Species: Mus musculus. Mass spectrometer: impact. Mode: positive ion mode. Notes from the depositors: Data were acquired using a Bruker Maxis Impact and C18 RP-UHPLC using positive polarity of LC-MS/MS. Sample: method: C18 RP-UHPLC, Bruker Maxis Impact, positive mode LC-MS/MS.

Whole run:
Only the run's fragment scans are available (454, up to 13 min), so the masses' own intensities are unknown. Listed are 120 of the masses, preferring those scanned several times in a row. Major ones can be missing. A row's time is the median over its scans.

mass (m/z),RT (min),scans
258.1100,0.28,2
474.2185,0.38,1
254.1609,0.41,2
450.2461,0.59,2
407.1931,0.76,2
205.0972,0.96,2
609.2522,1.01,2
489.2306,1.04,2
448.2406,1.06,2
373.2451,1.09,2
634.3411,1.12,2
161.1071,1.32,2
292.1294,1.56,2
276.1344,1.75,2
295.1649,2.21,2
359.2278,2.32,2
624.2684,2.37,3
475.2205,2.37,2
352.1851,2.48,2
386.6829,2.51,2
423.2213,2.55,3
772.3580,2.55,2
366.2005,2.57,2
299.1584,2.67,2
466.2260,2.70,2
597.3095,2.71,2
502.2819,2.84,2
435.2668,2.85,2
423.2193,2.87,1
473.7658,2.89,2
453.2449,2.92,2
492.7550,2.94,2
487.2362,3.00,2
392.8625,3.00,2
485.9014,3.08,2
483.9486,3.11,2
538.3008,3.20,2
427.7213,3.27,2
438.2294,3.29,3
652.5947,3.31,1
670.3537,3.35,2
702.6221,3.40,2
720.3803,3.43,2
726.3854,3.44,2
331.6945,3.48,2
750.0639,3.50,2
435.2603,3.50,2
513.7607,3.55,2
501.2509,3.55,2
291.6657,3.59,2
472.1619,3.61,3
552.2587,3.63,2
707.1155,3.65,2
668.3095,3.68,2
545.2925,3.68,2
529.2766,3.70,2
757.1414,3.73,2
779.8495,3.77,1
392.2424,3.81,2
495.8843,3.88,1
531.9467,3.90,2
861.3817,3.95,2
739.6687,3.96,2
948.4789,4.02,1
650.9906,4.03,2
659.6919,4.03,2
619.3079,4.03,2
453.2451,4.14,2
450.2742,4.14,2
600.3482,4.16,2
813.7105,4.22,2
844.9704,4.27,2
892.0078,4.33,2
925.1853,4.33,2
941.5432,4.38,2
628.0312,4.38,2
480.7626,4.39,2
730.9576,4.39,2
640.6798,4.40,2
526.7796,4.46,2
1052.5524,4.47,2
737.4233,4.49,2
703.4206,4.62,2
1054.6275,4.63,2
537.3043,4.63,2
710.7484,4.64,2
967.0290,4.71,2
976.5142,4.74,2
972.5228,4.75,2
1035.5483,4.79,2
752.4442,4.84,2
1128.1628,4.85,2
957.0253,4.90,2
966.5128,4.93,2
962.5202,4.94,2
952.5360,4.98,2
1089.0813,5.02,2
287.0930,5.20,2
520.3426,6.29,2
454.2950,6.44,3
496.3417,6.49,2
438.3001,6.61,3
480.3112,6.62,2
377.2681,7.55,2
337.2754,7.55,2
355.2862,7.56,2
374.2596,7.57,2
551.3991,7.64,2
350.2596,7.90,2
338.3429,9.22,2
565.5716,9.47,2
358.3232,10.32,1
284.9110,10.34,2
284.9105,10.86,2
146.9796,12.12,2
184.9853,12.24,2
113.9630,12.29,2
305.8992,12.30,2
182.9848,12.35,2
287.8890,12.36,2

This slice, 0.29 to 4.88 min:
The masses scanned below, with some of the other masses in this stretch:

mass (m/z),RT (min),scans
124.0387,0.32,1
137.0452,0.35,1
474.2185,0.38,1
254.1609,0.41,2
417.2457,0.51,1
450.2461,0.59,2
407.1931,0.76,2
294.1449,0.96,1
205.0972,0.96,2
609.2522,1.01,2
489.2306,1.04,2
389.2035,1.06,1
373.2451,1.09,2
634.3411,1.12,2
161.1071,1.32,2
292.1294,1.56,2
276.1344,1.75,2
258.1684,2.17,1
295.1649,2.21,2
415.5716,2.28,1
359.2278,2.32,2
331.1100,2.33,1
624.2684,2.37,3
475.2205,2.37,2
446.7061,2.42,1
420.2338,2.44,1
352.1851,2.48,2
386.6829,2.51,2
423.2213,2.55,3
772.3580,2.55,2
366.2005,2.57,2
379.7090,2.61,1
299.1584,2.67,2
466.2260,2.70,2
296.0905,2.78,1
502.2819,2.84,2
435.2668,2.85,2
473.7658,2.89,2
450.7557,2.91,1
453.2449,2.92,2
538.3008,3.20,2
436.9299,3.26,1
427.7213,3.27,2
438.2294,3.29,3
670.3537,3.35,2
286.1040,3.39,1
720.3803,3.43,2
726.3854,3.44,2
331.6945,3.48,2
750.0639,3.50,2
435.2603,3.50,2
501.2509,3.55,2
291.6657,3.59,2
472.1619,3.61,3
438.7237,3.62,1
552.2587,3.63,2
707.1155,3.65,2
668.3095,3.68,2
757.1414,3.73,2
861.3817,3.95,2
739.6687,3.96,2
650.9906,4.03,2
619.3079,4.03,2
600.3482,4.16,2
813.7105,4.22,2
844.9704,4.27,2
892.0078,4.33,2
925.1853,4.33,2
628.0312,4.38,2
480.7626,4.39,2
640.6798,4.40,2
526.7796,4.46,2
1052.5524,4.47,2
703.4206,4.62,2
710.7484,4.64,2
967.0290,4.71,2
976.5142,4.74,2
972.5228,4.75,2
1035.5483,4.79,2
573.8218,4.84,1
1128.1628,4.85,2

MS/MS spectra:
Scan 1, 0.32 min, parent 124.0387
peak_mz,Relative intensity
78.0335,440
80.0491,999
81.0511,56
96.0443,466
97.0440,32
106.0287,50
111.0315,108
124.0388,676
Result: Likely nicotinic acid, O=C(O)c1cccnc1 (C6H5NO2, [M+H]+).
Structure candidates for C6H5NO2 [M+H]+, most likely first: nicotinic acid, O=C(O)c1cccnc1: 89% | none of these: 11%
Peak formulas, by exact mass: 124.0388 = precursor | 111.0315 = C5H5NO2+• | 106.0287 = C6H4NO+ | 96.0443 = C5H6NO+ | 80.0491 = C5H6N+ | 78.0335 = C5H4N+

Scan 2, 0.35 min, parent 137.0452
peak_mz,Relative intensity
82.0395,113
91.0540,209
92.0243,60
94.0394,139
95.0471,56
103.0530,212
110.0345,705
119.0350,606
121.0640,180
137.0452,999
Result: Likely Hypoxanthine, Oc1ncnc2nc[nH]c12 (C5H4N4O, [M+H]+).
Structure candidates for C5H4N4O [M+H]+, most likely first: Hypoxanthine, Oc1ncnc2nc[nH]c12: 82% | Allopurinol, Oc1ncnc2n[nH]cc12: 5% | none of these: 13%
Peak formulas, by exact mass: 137.0452 = precursor | 119.0350 = C5H3N4+ | 110.0345 = C4H4N3O+ | 94.0394 = C4H4N3+ | 92.0243 = C4H2N3+ | 82.0395 = C3H4N3+

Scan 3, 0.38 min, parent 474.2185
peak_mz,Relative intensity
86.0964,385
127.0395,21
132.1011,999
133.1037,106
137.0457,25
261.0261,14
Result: Small ions: 86.0964 C5H12N+. Ranked ion formulas (unconfirmed): C22H36NO8S+, score 0.38. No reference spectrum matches.

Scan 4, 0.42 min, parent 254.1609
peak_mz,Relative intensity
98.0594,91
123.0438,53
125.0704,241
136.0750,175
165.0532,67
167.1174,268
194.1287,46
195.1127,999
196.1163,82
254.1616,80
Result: Tentatively Verpacamide A, NC(N)=NCCCC1NC(=O)C2CCCN2C1=O or a related isomer (C11H19N5O2, [M+H]+).
Peak formulas, by exact mass: 254.1616 = precursor | 195.1127 = C10H15N2O2+ | 194.1287 = C10H16N3O+ | 167.1174 = C9H15N2O+ | 136.0750 = C8H10NO+ | 125.0704 = C6H9N2O+ | 123.0438 = C7H7O2+ | 98.0594 = C5H8NO+

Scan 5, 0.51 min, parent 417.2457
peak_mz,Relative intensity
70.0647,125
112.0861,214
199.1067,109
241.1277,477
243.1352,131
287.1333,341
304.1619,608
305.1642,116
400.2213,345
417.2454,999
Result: Tentatively Arg-Glu-Ile, CCC(C)C(NC(=O)C(CCC(=O)O)NC(=O)C(N)CCCN=C(N)N)C(=O)O or a related isomer (C17H32N6O6, [M+H]+).
Structure candidates for C17H32N6O6 [M+H]+, most likely first: Arg-Glu-Ile, CCC(C)C(NC(=O)C(CCC(=O)O)NC(=O)C(N)CCCN=C(N)N)C(=O)O: 16% | Arg-Glu-Leu, CC(C)CC(NC(=O)C(CCC(=O)O)NC(=O)C(N)CCCN=C(N)N)C(=O)O: 10% | none of these: 74%
Peak formulas, by exact mass: 417.2454 = precursor | 304.1619 = C11H22N5O5+ | 287.1333 = C11H19N4O5+ | 241.1277 = C10H17N4O3+ | 199.1067 = C9H15N2O3+ | 112.0861 = C5H10N3+ | 70.0647 = C4H8N+

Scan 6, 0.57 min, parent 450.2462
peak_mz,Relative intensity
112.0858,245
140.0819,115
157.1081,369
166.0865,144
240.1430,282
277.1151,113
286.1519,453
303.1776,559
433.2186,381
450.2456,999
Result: [M+H]+ of C20H31N7O5; probably Arg-Gln-Phe, NC(=O)CCC(NC(=O)C(N)CCCN=C(N)N)C(=O)NC(Cc1ccccc1)C(=O)O or a near isomer.
Peak formulas, by exact mass: 450.2456 = precursor | 433.2186 = C20H29N6O5+ | 303.1776 = C11H23N6O4+ | 277.1151 = C12H15N5O3+• | 166.0865 = C9H12NO2+ | 157.1081 = C6H13N4O+ | 140.0819 = C6H10N3O+ | 112.0858 = C5H10N3+

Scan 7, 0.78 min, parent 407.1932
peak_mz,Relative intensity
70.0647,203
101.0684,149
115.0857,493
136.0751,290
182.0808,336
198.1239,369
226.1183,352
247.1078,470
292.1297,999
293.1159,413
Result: [M+H]+ of C19H26N4O6; probably Pro-Gln-Tyr, NC(=O)CCC(NC(=O)C1CCCN1)C(=O)NC(Cc1ccc(O)cc1)C(=O)O or a near isomer.
Peak formulas, by exact mass: 293.1159 = C17H15N3O2+• | 247.1078 = C13H15N2O3+ | 226.1183 = C10H16N3O3+ | 198.1239 = C9H16N3O2+ | 182.0808 = C9H12NO3+ | 136.0751 = C8H10NO+ | 115.0857 = C5H11N2O+ | 70.0647 = C4H8N+

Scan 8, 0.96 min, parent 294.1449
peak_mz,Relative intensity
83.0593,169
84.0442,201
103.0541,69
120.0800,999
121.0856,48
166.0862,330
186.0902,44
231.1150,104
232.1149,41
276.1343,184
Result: Tentatively Gln-Phe, NC(=O)CCC(N)C(=O)NC(Cc1ccccc1)C(=O)O or a related isomer (C14H19N3O4, [M+H]+).
Peak formulas, by exact mass: 276.1343 = C14H18N3O3+ | 186.0902 = C12H12NO+ | 166.0862 = C9H12NO2+ | 120.0800 = C8H10N+ | 103.0541 = C8H7+ | 84.0442 = C4H6NO+ | 83.0593 = C4H7N2+

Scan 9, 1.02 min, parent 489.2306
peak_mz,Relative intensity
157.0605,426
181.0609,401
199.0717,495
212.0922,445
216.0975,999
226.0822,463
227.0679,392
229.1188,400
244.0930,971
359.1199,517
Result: Tentatively CCC(C)C(NC(=O)C(CC(N)=O)NC(=O)C(CCC(=O)O)NC(=O)C(N)CC(N)=O)C(=O)O or a related isomer (C19H32N6O9, [M+H]+).
Structure candidates for C19H32N6O9 [M+H]+, most likely first: CCC(C)C(NC(=O)C(CC(N)=O)NC(=O)C(CCC(=O)O)NC(=O)C(N)CC(N)=O)C(=O)O: 25% | CC(C)CC(NC(=O)C(CC(N)=O)NC(=O)C(CCC(=O)O)NC(=O)C(N)CC(N)=O)C(=O)O (in silico): 8% | none of these: 67%
Peak formulas, by exact mass: 359.1199 = C13H19N4O8+ | 244.0930 = C9H14N3O5+ | 227.0679 = C10H7N6O+ | 226.0822 = C9H12N3O4+ | 216.0975 = C8H14N3O4+ | 181.0609 = C8H9N2O3+ | 157.0605 = C6H9N2O3+

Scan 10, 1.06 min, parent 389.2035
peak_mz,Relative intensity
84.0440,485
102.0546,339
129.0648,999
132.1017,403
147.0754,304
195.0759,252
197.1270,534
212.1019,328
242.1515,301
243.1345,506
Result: Tentatively Glu-Gln-Leu, CC(C)CC(NC(=O)C(CCC(N)=O)NC(=O)C(N)CCC(=O)O)C(=O)O or a related isomer (C16H28N4O7, [M+H]+). Likely class: Carboxylic acids and derivatives.
Structure candidates for C16H28N4O7 [M+H]+, most likely first: Glu-Gln-Leu, CC(C)CC(NC(=O)C(CCC(N)=O)NC(=O)C(N)CCC(=O)O)C(=O)O: 24% | Glu-Gln-Ile, CCC(C)C(NC(=O)C(CCC(N)=O)NC(=O)C(N)CCC(=O)O)C(=O)O: 6% | Gln-Glu-Leu, CC(C)CC(NC(=O)C(CCC(=O)O)NC(=O)C(N)CCC(N)=O)C(=O)O: 3% | none of these: 67%
Peak formulas, by exact mass: 243.1345 = C11H19N2O4+ | 212.1019 = C9H14N3O3+ | 197.1270 = C10H17N2O2+ | 195.0759 = C9H11N2O3+ | 147.0754 = C5H11N2O3+ | 132.1017 = C6H14NO2+ | 129.0648 = C5H9N2O2+ | 102.0546 = C4H8NO2+ | 84.0440 = C4H6NO+

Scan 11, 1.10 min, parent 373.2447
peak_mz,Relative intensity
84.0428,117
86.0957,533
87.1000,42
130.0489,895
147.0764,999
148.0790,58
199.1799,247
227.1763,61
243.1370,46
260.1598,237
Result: Ion C17H33N4O5+, likely [M+H]+ of C17H32N4O5; structure open. Likely class: Polypeptides.
Structure candidates for C17H32N4O5 [M+H]+, most likely first: Leu-Leu-Gln, CC(C)CC(N)C(=O)NC(CC(C)C)C(=O)NC(CCC(N)=O)C(=O)O: 12% | Ile-Ile-Gln, CCC(C)C(N)C(=O)NC(C(=O)NC(CCC(N)=O)C(=O)O)C(C)CC: 9% | Leu-Ile-Gln, CCC(C)C(NC(=O)C(N)CC(C)C)C(=O)NC(CCC(N)=O)C(=O)O: 8% | Ile-Leu-Gln, CCC(C)C(N)C(=O)NC(CC(C)C)C(=O)NC(CCC(N)=O)C(=O)O: 7% | none of these: 64%
Peak formulas, by exact mass: 260.1598 = C11H22N3O4+ | 227.1763 = C12H23N2O2+ | 199.1799 = C11H23N2O+ | 147.0764 = C5H11N2O3+ | 130.0489 = C5H8NO3+ | 86.0957 = C5H12N+

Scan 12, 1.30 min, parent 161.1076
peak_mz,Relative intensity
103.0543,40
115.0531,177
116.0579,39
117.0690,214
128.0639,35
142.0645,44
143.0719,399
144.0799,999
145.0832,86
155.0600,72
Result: Likely Tryptamine, NCCc1c[nH]c2ccccc12 (C10H12N2, [M+H]+). Likely class: Indoles and derivatives.
Structure candidates for C10H12N2 [M+H]+, most likely first: Tryptamine, NCCc1c[nH]c2ccccc12: 83% | none of these: 17%
Peak formulas, by exact mass: 144.0799 = C10H10N+ | 143.0719 = C10H9N+• | 117.0690 = C9H9+ | 115.0531 = C9H7+ | 103.0543 = C8H7+

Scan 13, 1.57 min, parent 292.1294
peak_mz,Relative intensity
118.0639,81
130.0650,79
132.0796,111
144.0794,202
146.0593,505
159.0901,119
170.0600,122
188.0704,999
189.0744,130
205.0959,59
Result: Tentatively NC(CO)C(=O)NC(Cc1c[nH]c2ccccc12)C(=O)O or a related isomer (C14H17N3O4, [M+H]+).
Peak formulas, by exact mass: 205.0959 = C11H13N2O2+ | 188.0704 = C11H10NO2+ | 170.0600 = C11H8NO+ | 159.0901 = C10H11N2+ | 146.0593 = C9H8NO+ | 144.0794 = C10H10N+ | 132.0796 = C9H10N+ | 130.0650 = C9H8N+ | 118.0639 = C8H8N+

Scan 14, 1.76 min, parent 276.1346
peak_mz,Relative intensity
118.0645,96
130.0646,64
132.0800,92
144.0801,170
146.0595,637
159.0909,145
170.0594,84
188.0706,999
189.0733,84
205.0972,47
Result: [M+H]+ of C14H17N3O3; probably Alanyl-tryptophan, CC(N)C(=O)NC(Cc1c[nH]c2ccccc12)C(=O)O or a near isomer.
Peak formulas, by exact mass: 205.0972 = C11H13N2O2+ | 188.0706 = C11H10NO2+ | 170.0594 = C11H8NO+ | 159.0909 = C10H11N2+ | 146.0595 = C9H8NO+ | 144.0801 = C10H10N+ | 132.0800 = C9H10N+ | 130.0646 = C9H8N+ | 118.0645 = C8H8N+

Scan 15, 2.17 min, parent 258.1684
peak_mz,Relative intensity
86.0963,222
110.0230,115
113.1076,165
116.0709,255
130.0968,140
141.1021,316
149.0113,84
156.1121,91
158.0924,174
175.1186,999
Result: Small ions: 116.0709 C5H10NO2+, 113.1076 C6H13N2+, 86.0963 C5H12N+. No confident formula. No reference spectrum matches.

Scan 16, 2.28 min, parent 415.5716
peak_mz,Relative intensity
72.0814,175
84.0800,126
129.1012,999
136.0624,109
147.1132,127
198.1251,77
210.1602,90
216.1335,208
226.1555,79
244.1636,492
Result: Small ions: 84.0800 C5H10N+, 72.0814 C4H10N+. No confident formula. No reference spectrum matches.

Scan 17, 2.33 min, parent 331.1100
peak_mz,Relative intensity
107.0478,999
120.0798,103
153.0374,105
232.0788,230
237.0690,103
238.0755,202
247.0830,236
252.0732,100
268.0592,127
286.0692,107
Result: Best ion formula, uncertain: C17H19N2O3S+. This scan alone may not settle the call.
Peak formulas, by exact mass: 238.0755 = C11H14N2O2S+• | 237.0690 = C11H13N2O2S+ | 232.0788 = C13H14NOS+ | 153.0374 = C8H9OS+ | 120.0798 = C8H10N+ | 107.0478 = C7H7O+

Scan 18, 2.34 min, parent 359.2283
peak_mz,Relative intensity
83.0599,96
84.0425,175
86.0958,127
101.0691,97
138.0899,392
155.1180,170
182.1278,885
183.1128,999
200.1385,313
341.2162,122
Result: Tentatively Gln-Val-Leu, CC(C)CC(NC(=O)C(NC(=O)C(N)CCC(N)=O)C(C)C)C(=O)O or a related isomer (C16H30N4O5, [M+H]+).
Structure candidates for C16H30N4O5 [M+H]+, most likely first: Gln-Val-Leu, CC(C)CC(NC(=O)C(NC(=O)C(N)CCC(N)=O)C(C)C)C(=O)O: 37% | Gln-Val-Ile, CCC(C)C(NC(=O)C(NC(=O)C(N)CCC(N)=O)C(C)C)C(=O)O: 11% | none of these: 52%
Peak formulas, by exact mass: 341.2162 = C16H29N4O4+ | 200.1385 = C9H18N3O2+ | 183.1128 = C9H15N2O2+ | 182.1278 = C9H16N3O+ | 155.1180 = C8H15N2O+ | 86.0958 = C5H12N+ | 83.0599 = C4H7N2+

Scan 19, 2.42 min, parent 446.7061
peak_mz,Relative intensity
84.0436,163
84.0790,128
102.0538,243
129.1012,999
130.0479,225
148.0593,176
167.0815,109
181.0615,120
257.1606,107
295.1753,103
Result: Small ions: 102.0538 C4H8NO2+. No confident formula. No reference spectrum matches.

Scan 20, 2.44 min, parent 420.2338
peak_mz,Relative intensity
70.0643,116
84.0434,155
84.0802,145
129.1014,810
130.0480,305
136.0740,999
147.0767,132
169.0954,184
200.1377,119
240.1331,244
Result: Small ions: 84.0802 C5H10N+, 70.0643 C4H8N+. No confident formula. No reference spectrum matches.

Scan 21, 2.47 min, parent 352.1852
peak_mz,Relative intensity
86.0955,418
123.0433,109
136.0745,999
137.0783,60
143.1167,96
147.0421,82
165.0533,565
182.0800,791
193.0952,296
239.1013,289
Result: Tentatively Leu-Gly-Tyr, CC(C)CC(N)C(=O)NCC(=O)NC(Cc1ccc(O)cc1)C(=O)O or a related isomer (C17H25N3O5, [M+H]+).
Peak formulas, by exact mass: 239.1013 = C11H15N2O4+ | 182.0800 = C9H12NO3+ | 165.0533 = C9H9O3+ | 143.1167 = C7H15N2O+ | 136.0745 = C8H10NO+ | 123.0433 = C7H7O2+ | 86.0955 = C5H12N+

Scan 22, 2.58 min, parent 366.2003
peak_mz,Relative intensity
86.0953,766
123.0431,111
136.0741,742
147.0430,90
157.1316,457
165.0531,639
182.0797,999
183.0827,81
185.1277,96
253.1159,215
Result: Ion C18H28N3O5+, likely [M+H]+ of C18H27N3O5; structure open. Likely class: Polypeptides.
Structure candidates for C18H27N3O5 [M+H]+, most likely first: Ile-Ala-Tyr, CCC(C)C(N)C(=O)NC(C)C(=O)NC(Cc1ccc(O)cc1)C(=O)O: 7% | Leu-Ala-Tyr, CC(C)CC(N)C(=O)NC(C)C(=O)NC(Cc1ccc(O)cc1)C(=O)O: 6% | none of these: 87%
Peak formulas, by exact mass: 253.1159 = C12H17N2O4+ | 185.1277 = C9H17N2O2+ | 182.0797 = C9H12NO3+ | 147.0430 = C9H7O2+ | 123.0431 = C7H7O2+ | 86.0953 = C5H12N+

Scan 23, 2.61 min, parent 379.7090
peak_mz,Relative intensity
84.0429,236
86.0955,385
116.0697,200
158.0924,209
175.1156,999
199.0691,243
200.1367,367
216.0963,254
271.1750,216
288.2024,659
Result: Small ions: 116.0697 C5H10NO2+, 86.0955 C5H12N+. No confident formula. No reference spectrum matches.

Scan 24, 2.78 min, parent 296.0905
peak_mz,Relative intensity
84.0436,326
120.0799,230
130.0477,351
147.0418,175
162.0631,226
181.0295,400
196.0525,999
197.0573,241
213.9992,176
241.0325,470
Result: Small ions: 84.0436 C4H6NO+. No confident formula. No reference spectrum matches.

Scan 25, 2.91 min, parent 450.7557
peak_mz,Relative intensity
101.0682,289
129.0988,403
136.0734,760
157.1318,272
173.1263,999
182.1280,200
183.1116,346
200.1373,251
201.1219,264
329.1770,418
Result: No confident formula. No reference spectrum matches.

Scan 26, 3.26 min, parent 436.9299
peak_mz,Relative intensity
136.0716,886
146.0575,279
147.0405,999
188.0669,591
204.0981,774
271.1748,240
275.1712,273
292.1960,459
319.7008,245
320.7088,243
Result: No confident formula. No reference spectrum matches.

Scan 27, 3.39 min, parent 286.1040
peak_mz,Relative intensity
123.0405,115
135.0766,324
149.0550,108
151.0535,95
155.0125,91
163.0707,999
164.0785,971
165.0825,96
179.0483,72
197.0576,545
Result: Ranked ion formulas (unconfirmed): C11H16N3O6+, score 0.34. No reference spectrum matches.

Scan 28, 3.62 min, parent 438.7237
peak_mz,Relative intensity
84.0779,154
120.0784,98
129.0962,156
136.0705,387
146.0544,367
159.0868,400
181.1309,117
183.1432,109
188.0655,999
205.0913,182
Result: No confident formula. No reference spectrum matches.

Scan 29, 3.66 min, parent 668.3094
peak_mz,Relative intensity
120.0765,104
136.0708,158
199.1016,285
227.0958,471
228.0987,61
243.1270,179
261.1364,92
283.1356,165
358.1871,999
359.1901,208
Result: Best ion formula, uncertain: C35H43N5NaO7+. This ion alone may not settle the call.
Peak formulas, by exact mass: 283.1356 = C10H20N4NaO4+ | 136.0708 = C3H10N3O3+ | 120.0765 = C3H10N3O2+

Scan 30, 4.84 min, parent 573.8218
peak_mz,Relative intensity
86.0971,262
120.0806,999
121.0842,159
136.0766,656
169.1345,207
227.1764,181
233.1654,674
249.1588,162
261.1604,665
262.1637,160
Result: Small ions: 120.0806 C8H10N+, 86.0971 C5H12N+. No confident formula. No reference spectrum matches.

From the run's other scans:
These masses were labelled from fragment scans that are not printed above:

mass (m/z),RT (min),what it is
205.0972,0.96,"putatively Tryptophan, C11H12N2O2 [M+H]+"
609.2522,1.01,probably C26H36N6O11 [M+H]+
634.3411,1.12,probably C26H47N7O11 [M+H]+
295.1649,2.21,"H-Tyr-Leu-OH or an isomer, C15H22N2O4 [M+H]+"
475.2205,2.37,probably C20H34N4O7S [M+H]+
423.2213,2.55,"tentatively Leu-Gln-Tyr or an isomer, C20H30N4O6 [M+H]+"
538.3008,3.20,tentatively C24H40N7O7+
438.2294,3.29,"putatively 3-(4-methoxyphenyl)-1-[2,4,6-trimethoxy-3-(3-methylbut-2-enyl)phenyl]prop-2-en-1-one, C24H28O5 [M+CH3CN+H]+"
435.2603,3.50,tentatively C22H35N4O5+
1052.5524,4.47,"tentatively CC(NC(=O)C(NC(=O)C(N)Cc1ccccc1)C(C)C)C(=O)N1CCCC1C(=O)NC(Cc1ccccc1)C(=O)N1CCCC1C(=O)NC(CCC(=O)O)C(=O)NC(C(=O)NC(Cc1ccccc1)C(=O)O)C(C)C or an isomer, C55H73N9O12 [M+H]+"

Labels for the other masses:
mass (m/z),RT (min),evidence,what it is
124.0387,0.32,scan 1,"likely nicotinic acid, C6H5NO2 [M+H]+"
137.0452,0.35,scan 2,"likely Hypoxanthine, C5H4N4O [M+H]+"
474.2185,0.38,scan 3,unassigned
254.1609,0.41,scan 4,"tentatively Verpacamide A or an isomer, C11H19N5O2 [M+H]+"
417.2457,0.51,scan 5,"tentatively Arg-Glu-Ile or an isomer, C17H32N6O6 [M+H]+"
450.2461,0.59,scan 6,"likely Arg-Gln-Phe or an isomer, C20H31N7O5 [M+H]+"
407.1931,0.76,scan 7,"likely Pro-Gln-Tyr or an isomer, C19H26N4O6 [M+H]+"
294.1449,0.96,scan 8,"tentatively Gln-Phe or an isomer, C14H19N3O4 [M+H]+"
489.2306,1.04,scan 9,"tentatively CCC(C)C(NC(=O)C(CC(N)=O)NC(=O)C(CCC(=O)O)NC(=O)C(N)CC(N)=O)C(=O)O or an isomer, C19H32N6O9 [M+H]+"
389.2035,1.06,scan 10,"tentatively Glu-Gln-Leu or an isomer, C16H28N4O7 [M+H]+"
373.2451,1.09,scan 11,probably C17H32N4O5 [M+H]+
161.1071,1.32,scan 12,"likely Tryptamine, C10H12N2 [M+H]+"
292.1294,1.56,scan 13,"tentatively NC(CO)C(=O)NC(Cc1c[nH]c2ccccc12)C(=O)O or an isomer, C14H17N3O4 [M+H]+"
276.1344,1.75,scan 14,"likely Alanyl-tryptophan or an isomer, C14H17N3O3 [M+H]+"
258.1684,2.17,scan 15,unassigned
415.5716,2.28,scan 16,unassigned
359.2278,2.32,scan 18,"tentatively Gln-Val-Leu or an isomer, C16H30N4O5 [M+H]+"
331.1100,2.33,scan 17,tentatively C17H19N2O3S+
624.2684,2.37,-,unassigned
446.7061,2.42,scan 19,unassigned
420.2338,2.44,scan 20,unassigned
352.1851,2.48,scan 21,"tentatively Leu-Gly-Tyr or an isomer, C17H25N3O5 [M+H]+"
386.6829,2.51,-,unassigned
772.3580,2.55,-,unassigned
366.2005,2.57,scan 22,probably C18H27N3O5 [M+H]+
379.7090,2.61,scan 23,unassigned
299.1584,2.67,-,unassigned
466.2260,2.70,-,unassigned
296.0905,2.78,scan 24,unassigned
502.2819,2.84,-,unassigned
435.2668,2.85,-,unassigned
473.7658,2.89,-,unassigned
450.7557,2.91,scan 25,unassigned
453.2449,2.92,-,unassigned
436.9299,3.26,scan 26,unassigned
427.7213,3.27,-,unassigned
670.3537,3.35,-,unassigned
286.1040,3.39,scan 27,unassigned
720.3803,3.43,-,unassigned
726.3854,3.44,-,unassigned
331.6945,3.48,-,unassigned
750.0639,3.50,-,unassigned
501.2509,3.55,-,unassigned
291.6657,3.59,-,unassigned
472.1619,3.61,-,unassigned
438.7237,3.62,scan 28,unassigned
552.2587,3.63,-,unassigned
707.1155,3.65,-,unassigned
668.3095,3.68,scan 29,tentatively C35H43N5NaO7+
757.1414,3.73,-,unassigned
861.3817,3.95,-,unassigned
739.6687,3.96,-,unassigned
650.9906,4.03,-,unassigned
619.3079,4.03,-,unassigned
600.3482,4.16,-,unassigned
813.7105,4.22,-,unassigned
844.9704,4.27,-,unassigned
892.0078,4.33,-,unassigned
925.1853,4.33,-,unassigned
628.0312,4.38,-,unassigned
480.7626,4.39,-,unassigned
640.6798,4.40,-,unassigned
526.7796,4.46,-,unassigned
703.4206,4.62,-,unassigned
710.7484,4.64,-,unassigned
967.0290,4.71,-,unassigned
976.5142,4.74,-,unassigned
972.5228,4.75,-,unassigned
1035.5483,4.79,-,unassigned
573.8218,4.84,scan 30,unassigned
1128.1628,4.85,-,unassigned